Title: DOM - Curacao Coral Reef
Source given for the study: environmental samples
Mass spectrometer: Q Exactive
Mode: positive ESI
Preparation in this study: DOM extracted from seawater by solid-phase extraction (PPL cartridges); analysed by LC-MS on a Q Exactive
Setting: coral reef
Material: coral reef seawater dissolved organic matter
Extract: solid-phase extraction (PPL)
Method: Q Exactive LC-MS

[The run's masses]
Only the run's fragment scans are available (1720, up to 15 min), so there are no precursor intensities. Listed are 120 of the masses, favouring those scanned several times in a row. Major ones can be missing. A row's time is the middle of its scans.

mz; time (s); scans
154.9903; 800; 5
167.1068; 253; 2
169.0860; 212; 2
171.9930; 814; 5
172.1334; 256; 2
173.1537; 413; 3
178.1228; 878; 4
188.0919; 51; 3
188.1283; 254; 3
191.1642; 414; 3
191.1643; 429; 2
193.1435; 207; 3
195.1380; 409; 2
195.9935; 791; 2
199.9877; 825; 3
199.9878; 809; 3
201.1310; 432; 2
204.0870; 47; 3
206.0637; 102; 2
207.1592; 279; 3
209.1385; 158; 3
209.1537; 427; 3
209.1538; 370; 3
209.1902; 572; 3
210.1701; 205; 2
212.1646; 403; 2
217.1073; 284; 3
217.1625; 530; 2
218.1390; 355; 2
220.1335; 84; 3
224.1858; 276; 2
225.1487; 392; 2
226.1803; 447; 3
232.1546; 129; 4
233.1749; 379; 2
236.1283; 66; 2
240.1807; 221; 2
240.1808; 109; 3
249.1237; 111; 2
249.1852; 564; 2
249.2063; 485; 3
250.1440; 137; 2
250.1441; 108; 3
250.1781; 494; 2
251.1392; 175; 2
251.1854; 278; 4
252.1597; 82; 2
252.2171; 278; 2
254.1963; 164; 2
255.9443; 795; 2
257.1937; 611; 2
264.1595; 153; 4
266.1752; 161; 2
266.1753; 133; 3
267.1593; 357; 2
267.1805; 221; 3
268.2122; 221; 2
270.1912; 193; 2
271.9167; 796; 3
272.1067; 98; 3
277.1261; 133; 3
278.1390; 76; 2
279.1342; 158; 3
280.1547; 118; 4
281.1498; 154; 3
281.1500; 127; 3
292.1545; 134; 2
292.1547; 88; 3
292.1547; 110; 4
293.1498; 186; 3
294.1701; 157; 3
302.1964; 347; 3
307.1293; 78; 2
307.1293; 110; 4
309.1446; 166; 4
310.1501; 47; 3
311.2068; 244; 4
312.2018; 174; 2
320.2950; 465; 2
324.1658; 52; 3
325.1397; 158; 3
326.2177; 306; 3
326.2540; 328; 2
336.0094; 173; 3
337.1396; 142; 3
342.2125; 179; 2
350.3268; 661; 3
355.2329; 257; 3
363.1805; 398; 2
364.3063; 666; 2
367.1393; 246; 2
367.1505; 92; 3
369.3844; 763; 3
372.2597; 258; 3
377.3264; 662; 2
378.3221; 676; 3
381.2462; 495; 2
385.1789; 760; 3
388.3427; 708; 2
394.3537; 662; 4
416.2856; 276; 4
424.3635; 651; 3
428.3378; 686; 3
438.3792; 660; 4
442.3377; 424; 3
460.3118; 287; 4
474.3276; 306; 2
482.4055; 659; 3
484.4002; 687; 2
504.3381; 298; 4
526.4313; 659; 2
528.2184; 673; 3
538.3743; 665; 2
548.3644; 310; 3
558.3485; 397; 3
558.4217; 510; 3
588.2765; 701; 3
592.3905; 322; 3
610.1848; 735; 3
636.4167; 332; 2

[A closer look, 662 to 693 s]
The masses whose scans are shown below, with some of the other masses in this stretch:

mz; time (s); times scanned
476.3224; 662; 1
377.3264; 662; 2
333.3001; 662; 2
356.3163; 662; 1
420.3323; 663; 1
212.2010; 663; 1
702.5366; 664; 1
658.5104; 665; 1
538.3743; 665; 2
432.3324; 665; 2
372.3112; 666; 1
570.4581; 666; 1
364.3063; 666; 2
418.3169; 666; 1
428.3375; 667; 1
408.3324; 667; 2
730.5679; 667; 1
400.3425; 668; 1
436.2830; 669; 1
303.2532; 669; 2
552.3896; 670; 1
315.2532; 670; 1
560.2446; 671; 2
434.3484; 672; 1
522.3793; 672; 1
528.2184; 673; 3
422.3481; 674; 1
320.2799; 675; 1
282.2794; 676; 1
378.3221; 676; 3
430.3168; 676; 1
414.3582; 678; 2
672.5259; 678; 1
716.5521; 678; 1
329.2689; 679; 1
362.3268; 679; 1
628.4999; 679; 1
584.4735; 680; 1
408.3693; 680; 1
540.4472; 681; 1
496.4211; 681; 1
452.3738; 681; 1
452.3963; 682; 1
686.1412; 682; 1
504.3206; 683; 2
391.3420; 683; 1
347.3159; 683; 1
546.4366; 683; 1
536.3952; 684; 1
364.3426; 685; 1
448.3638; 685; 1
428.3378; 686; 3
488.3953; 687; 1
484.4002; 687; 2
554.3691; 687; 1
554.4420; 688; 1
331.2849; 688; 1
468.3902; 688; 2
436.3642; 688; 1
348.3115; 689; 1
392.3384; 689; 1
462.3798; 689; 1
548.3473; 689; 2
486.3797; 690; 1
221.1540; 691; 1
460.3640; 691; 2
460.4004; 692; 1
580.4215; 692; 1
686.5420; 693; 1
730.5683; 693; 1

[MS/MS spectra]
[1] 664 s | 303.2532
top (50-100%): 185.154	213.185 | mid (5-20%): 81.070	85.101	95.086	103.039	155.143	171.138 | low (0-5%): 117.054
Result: C17H35O4+; most likely C17H34O4 as [M+H]+. No structure assigned. Confidence 0.83.

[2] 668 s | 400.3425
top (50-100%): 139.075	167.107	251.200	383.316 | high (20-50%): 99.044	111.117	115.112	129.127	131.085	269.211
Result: Ion formula C23H46NO4+; adduct and structure open. Confidence 0.99.

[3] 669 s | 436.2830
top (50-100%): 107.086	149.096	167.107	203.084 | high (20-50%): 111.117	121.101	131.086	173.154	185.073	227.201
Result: Small ions: 167.107 C10H15O2+, 149.096 C10H13O+, 131.086 C10H11+, 111.117 C8H15+, 107.086 C8H11+. Tentative formulas, best first: C21H43NO6P+, score 0.46. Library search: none.

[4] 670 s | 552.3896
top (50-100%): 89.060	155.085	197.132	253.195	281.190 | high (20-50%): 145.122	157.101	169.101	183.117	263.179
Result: C31H54NO7+; most likely C31H50O7 as [M+NH4]+. No structure assigned. Confidence 0.99.

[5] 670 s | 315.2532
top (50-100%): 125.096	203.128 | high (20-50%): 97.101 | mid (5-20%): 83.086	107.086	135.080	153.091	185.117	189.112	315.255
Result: C18H35O4+; most likely C18H34O4 as [M+H]+. No structure assigned. Confidence 0.97. Likely class: Fatty Acyls.

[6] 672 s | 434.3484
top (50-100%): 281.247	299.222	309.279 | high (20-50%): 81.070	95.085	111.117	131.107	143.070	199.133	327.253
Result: Small ions: 143.070 C7H11O3+, 131.107 C7H15O2+, 111.117 C8H15+, 95.085 C7H11+, 81.070 C6H9+. Tentative formulas, best first: C23H48NO6+, score 0.38. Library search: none.

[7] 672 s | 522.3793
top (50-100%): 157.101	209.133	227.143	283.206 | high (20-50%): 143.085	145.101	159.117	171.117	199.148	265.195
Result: Ion formula C30H52NO6+; adduct and structure open. Confidence 1.00.

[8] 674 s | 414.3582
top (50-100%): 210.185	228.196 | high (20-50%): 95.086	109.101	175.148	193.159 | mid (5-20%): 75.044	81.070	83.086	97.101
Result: Tentative composition C24H48NO4+. Confidence 0.85.

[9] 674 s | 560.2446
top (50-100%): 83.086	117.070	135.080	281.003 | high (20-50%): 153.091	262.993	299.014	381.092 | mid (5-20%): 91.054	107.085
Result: Small ions: 153.091 C9H13O2+, 135.080 C9H11O+, 117.070 C9H9+, 107.085 C8H11+, 83.086 C6H11+. Tentative formulas, best first: C24H38N3O12+, score 0.13. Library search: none.

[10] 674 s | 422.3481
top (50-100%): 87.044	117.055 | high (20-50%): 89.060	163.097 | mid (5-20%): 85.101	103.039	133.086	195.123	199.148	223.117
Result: C22H48NO6+; most likely C22H44O6 as [M+NH4]+. No structure assigned. Confidence 0.90.
Chance of each structure for C22H44O6 [M+NH4]+: methyl 2-[2-[2-(2-tridecoxyethoxy)ethoxy]ethoxy]acetate, CCCCCCCCCCCCCOCCOCCOCCOCC(=O)OC: 0.14; methyl 3-[2-[2-(2-dodecoxyethoxy)ethoxy]ethoxy]propanoate, CCCCCCCCCCCCOCCOCCOCCOCCC(=O)OC: 0.05; not listed: 0.81

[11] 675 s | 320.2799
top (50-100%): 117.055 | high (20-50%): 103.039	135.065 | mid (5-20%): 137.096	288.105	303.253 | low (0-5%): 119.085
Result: C17H38NO4+; most likely C17H34O4 as [M+NH4]+. No structure assigned. Confidence 0.95.
Chance of each structure for C17H34O4 [M+NH4]+: methyl 2-(2-dodecoxyethoxy)acetate, CCCCCCCCCCCCOCCOCC(=O)OC: 0.42; not listed: 0.58

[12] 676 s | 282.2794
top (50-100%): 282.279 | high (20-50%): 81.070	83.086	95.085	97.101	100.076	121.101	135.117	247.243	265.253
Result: Mass differences fit NH3 to 265.253, H2O + NH3 to 247.243. C18H36NO+; most likely C18H35NO as [M+H]+. No structure assigned. Confidence 0.76. Likely class: Fatty Acyls.

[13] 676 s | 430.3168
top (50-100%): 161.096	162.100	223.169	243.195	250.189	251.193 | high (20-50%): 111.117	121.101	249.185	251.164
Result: Small ions: 161.096 C11H13O+, 121.101 C9H13+, 111.117 C8H15+. Formula: undetermined. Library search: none.

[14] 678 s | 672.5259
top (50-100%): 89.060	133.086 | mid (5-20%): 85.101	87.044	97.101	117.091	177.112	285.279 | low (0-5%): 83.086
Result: C34H74NO11+; most likely C34H70O11 as [M+NH4]+. No structure assigned. Confidence 0.98. Likely class: Organooxygen compounds.
Chance of each structure for C34H70O11 [M+NH4]+: CCCCCCCCCCCCCCOCCOCCOCCOCCOCCOCCOCCOCCOCCOCCO: 0.50; not listed: 0.50

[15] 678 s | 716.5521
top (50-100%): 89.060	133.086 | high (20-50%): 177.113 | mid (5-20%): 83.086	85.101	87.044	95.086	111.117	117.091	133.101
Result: Tentatively CCCCCCCCCCCCCCOCCOCCOCCOCCOCCOCCOCCOCCOCCOCCOCCO or a related isomer (C36H74O12, [M+NH4]+). Confidence 0.66.

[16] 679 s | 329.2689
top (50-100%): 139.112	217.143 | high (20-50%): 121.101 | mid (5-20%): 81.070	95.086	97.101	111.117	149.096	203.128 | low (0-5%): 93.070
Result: Tentatively 10-O-hexyl 1-O-propyl decanedioate, CCCCCCOC(=O)CCCCCCCCC(=O)OCCC or a related isomer (C19H36O4, [M+H]+). Confidence 0.51. Likely class: Fatty Acyls.

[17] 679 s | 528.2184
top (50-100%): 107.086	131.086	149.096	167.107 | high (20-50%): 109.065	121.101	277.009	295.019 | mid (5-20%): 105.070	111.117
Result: Small ions: 167.107 C10H15O2+, 149.096 C10H13O+, 131.086 C10H11+, 121.101 C9H13+, 107.086 C8H11+. Tentative formulas, best first: C25H39NO7PS+, score 0.13. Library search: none.

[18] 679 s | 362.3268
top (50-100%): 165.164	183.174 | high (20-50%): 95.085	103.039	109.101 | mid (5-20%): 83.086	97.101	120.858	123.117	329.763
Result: C20H44NO4+; most likely C20H40O4 as [M+NH4]+. No structure assigned. Confidence 0.96.

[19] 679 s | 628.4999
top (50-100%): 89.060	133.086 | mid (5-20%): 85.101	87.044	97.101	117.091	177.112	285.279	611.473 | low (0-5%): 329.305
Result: Level 3: related to the [M+NH4]+ ion of Polidocanol, CCCCCCCCCCCCOCCOCCOCCOCCOCCOCCOCCOCCOCCO, with +C2H4 (+28.0313 Da). 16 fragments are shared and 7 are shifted. Formula C32H66O10, [M+NH4]+. Probably C2H4 more (chain two carbons longer, or two methyls); the site is not known. The scaffold is a hypothesis.

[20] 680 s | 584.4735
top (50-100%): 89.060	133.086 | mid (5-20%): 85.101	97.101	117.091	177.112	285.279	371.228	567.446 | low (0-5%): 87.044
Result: Tentatively CCCCCCCCCCCCCCOCCOCCOCCOCCOCCOCCOCCOCCO or a related isomer (C30H62O9, [M+NH4]+). Confidence 0.65. Likely class: Organooxygen compounds.

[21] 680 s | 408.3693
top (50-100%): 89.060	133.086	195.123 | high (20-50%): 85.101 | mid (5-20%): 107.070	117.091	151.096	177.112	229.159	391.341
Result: Mass differences fit NH3 to 391.341. Small ions: 133.086 C6H13O3+, 117.091 C6H13O2+, 107.070 C4H11O3+, 89.060 C4H9O2+, 85.101 C6H13+. Possible markers: 133.086 (polyethylene glycol unit), 89.060 (polyethylene glycol unit). Formula: undetermined. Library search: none.

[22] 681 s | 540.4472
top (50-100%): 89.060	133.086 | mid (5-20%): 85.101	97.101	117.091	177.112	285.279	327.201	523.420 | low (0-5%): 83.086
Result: Mass differences fit NH3 to 523.420. Tentatively CCCCCCCCCCCCCCOCCOCCOCCOCCOCCOCCOCCO or a related isomer (C28H58O8, [M+NH4]+). Confidence 0.53.

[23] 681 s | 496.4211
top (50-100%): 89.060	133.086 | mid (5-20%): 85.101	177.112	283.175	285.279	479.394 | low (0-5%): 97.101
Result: Mass differences fit NH3 to 479.394. Tentatively 3,6,9,12,15,18-Hexaoxadotriacontan-1-ol, CCCCCCCCCCCCCCOCCOCCOCCOCCOCCOCCO or a related isomer (C26H54O7, [M+NH4]+). Confidence 0.59. Likely class: Organooxygen compounds.

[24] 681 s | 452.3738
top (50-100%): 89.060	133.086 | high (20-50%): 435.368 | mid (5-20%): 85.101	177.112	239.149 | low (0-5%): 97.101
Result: Tentative composition C27H50NO4+. Another ion of the same compound would help confirm this. Confidence 0.68.

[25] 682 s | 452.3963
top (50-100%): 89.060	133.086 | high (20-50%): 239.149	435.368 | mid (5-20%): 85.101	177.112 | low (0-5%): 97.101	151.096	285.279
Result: Likely CCCCCCCCCCCCCCOCCOCCOCCOCCOCCO or a close isomer (C24H50O6, [M+NH4]+). Confidence 0.73.

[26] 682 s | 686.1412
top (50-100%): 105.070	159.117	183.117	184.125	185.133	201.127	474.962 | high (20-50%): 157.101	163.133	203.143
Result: Small ions: 163.133 C8H19O3+, 159.117 C12H15+, 157.101 C12H13+, 105.070 C8H9+. Formula: undetermined. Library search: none.

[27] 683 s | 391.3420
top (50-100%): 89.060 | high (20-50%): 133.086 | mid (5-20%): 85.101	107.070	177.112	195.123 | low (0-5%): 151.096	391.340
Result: Ion formula C22H47O5+; adduct and structure open. Confidence 1.00. Likely class: Organooxygen compounds.

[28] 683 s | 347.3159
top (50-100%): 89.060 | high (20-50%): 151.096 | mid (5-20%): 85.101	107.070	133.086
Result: Ion formula C20H43O4+; adduct and structure open. Confidence 1.00. Likely class: Organooxygen compounds.

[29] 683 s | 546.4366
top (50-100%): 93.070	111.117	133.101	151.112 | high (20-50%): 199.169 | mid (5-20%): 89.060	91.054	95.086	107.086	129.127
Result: Tentative composition C30H60NO7+. Confidence 0.64.

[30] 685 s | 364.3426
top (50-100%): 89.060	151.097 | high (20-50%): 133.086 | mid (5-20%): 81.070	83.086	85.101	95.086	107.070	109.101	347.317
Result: Mass differences fit NH3 to 347.317. Tentatively 2-[2-(2-tetradecoxyethoxy)ethoxy]ethanol, CCCCCCCCCCCCCCOCCOCCOCCO or a related isomer (C20H42O4, [M+NH4]+). Confidence 0.61. Likely class: Organooxygen compounds.

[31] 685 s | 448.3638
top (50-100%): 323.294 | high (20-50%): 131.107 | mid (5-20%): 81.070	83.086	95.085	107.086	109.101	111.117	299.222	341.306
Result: C24H50NO6+; most likely C24H46O6 as [M+NH4]+. No structure assigned. This scan alone may not settle the call. Confidence 0.86.

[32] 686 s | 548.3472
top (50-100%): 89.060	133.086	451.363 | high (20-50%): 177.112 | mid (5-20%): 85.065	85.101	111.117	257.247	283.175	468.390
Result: Tentatively CCCCCCCCCCCCOCCOCCOCCOCCOCCOCCOS(=O)(=O)O or a related isomer (C24H50O10S, [M+NH4]+). Confidence 0.68.

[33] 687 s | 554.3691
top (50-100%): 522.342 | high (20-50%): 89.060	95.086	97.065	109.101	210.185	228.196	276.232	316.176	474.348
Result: Mass differences fit CH4O to 522.342. C30H52NO8+; most likely C30H51NO8 as [M+H]+. No structure assigned. Confidence 0.85. Likely class: Peptidomimetics.

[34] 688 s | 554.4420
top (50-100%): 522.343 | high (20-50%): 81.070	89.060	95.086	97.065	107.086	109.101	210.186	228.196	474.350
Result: Tentative composition C32H60NO6+. This spectrum alone may not be enough to confirm it. Confidence 0.65.

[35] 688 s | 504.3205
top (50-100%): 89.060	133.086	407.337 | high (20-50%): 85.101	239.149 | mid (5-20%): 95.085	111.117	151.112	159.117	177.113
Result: C22H50NO9S+; most likely C22H46O9S as [M+NH4]+. No structure assigned. Confidence 0.78.

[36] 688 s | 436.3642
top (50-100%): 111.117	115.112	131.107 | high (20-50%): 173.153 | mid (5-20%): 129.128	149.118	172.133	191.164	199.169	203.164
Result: C23H50NO6+; most likely C23H46O6 as [M+NH4]+. No structure assigned. This scan alone may not settle the call. Confidence 0.77.

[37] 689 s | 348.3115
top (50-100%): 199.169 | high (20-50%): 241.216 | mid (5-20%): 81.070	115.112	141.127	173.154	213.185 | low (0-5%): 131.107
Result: C19H42NO4+; most likely C19H38O4 as [M+NH4]+. No structure assigned. Much of the strong signal is not assigned to this ion.

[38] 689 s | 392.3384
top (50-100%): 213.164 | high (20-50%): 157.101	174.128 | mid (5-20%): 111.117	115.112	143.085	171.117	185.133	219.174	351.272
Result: Small ions: 174.128 C12H16N+, 171.117 C13H15+, 157.101 C12H13+, 115.112 C7H15O+, 111.117 C8H15+. Tentative formulas, best first: C21H46NO5+, score 0.38. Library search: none.

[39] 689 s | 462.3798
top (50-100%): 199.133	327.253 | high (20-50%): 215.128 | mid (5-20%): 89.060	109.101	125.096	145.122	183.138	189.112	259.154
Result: Small ions: 145.122 C8H17O2+, 125.096 C8H13O+, 109.101 C8H13+, 89.060 C4H9O2+. Tentative formulas, best first: C25H52NO6+, score 0.28. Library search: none.

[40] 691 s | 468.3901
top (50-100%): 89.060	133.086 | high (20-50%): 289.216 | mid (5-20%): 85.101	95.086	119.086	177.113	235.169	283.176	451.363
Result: Mass differences fit NH3 to 451.363. Tentative composition C24H54NO7+. Another ion of the same compound would help confirm this. Confidence 0.90.

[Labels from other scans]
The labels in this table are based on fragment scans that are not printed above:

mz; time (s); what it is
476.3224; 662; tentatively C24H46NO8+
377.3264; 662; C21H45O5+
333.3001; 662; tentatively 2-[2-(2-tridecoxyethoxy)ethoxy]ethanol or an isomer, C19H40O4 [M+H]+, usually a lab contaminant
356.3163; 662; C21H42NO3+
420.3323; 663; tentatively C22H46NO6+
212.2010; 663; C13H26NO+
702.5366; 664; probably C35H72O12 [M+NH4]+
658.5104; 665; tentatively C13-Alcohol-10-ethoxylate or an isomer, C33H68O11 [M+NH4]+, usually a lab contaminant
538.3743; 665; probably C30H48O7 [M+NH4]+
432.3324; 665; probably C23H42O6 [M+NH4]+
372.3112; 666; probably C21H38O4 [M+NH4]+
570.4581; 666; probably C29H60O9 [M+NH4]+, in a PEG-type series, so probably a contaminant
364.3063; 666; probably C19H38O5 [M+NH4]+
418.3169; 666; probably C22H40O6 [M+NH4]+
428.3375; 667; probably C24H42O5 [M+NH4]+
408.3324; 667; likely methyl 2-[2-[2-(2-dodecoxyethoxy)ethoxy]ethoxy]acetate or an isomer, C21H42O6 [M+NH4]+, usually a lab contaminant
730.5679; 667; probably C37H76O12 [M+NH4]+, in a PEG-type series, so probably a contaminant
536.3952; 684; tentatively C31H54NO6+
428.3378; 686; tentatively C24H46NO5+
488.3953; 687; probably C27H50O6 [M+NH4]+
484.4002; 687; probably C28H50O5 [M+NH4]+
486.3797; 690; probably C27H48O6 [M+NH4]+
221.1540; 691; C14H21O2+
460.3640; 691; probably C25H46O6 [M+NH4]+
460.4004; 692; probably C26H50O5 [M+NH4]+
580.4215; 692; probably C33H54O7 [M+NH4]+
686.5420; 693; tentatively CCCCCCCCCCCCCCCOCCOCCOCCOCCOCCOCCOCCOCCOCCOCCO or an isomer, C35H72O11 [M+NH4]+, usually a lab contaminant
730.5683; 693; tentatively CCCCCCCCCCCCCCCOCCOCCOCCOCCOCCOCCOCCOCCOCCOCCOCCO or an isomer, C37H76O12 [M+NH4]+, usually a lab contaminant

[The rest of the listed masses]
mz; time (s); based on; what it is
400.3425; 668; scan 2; C23H46NO4+
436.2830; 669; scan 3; unlabelled
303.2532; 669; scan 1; probably C17H34O4 [M+H]+
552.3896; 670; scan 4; probably C31H50O7 [M+NH4]+
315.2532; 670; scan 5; probably C18H34O4 [M+H]+
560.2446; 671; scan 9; unlabelled
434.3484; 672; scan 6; unlabelled
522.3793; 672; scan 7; C30H52NO6+
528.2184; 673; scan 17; unlabelled
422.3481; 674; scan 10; probably C22H44O6 [M+NH4]+
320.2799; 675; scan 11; probably C17H34O4 [M+NH4]+
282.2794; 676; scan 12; probably C18H35NO [M+H]+
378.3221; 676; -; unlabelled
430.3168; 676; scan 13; unlabelled
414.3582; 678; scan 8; tentatively C24H48NO4+
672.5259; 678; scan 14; probably C34H70O11 [M+NH4]+, in a PEG-type series, so probably a contaminant
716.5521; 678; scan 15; tentatively CCCCCCCCCCCCCCOCCOCCOCCOCCOCCOCCOCCOCCOCCOCCOCCO or an isomer, C36H74O12 [M+NH4]+, usually a lab contaminant
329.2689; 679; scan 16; tentatively 10-O-hexyl 1-O-propyl decanedioate or an isomer, C19H36O4 [M+H]+
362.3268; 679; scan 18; probably C20H40O4 [M+NH4]+
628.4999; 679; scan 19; probably C32H66O10 [M+NH4]+, in a PEG-type series, so probably a contaminant
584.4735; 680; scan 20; tentatively CCCCCCCCCCCCCCOCCOCCOCCOCCOCCOCCOCCOCCO or an isomer, C30H62O9 [M+NH4]+, usually a lab contaminant
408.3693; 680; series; likely an ethoxylated polymer, one of a series with steps of C2H4O
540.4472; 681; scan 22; tentatively CCCCCCCCCCCCCCOCCOCCOCCOCCOCCOCCOCCO or an isomer, C28H58O8 [M+NH4]+, usually a lab contaminant
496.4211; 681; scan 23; tentatively 3,6,9,12,15,18-Hexaoxadotriacontan-1-ol or an isomer, C26H54O7 [M+NH4]+, usually a lab contaminant
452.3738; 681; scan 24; tentatively C27H50NO4+
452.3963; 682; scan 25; likely CCCCCCCCCCCCCCOCCOCCOCCOCCOCCO or an isomer, C24H50O6 [M+NH4]+, usually a lab contaminant
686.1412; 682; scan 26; unlabelled
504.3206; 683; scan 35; probably C22H46O9S [M+NH4]+, in a PEG-type series, so probably a contaminant
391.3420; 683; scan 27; C22H47O5+
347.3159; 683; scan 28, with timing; probably [M+H]+ of the molecule that gives 364.3426 (tentatively 2-[2-(2-tetradecoxyethoxy)ethoxy]ethanol or an isomer), usually a lab contaminant
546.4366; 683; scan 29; tentatively C30H60NO7+
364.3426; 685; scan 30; tentatively 2-[2-(2-tetradecoxyethoxy)ethoxy]ethanol or an isomer, C20H42O4 [M+NH4]+, usually a lab contaminant
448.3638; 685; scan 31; probably C24H46O6 [M+NH4]+
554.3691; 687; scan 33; probably C30H51NO8 [M+H]+
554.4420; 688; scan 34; tentatively C32H60NO6+
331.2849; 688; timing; probably [M+H]+ of the molecule that gives 348.3115 (C19H38O4)
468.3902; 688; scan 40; tentatively C24H54NO7+
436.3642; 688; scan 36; probably C23H46O6 [M+NH4]+
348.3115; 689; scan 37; probably C19H38O4 [M+NH4]+ (the spectrum may be mixed)
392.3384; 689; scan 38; unlabelled
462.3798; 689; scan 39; unlabelled
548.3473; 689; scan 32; tentatively CCCCCCCCCCCCOCCOCCOCCOCCOCCOCCOS(=O)(=O)O or an isomer, C24H50O10S [M+NH4]+, usually a lab contaminant

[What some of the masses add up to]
- At 685 s, 2 masses probably come from one molecule, tentatively 2-[2-(2-tetradecoxyethoxy)ethoxy]ethanol or an isomer (C20H42O4), usually a lab contaminant: 364.3426 [M+NH4]+ and 347.3159 [M+H]+.
- At 689 s, 2 masses probably come from one molecule, C19H38O4: 348.3115 [M+NH4]+ and 331.2849 [M+H]+.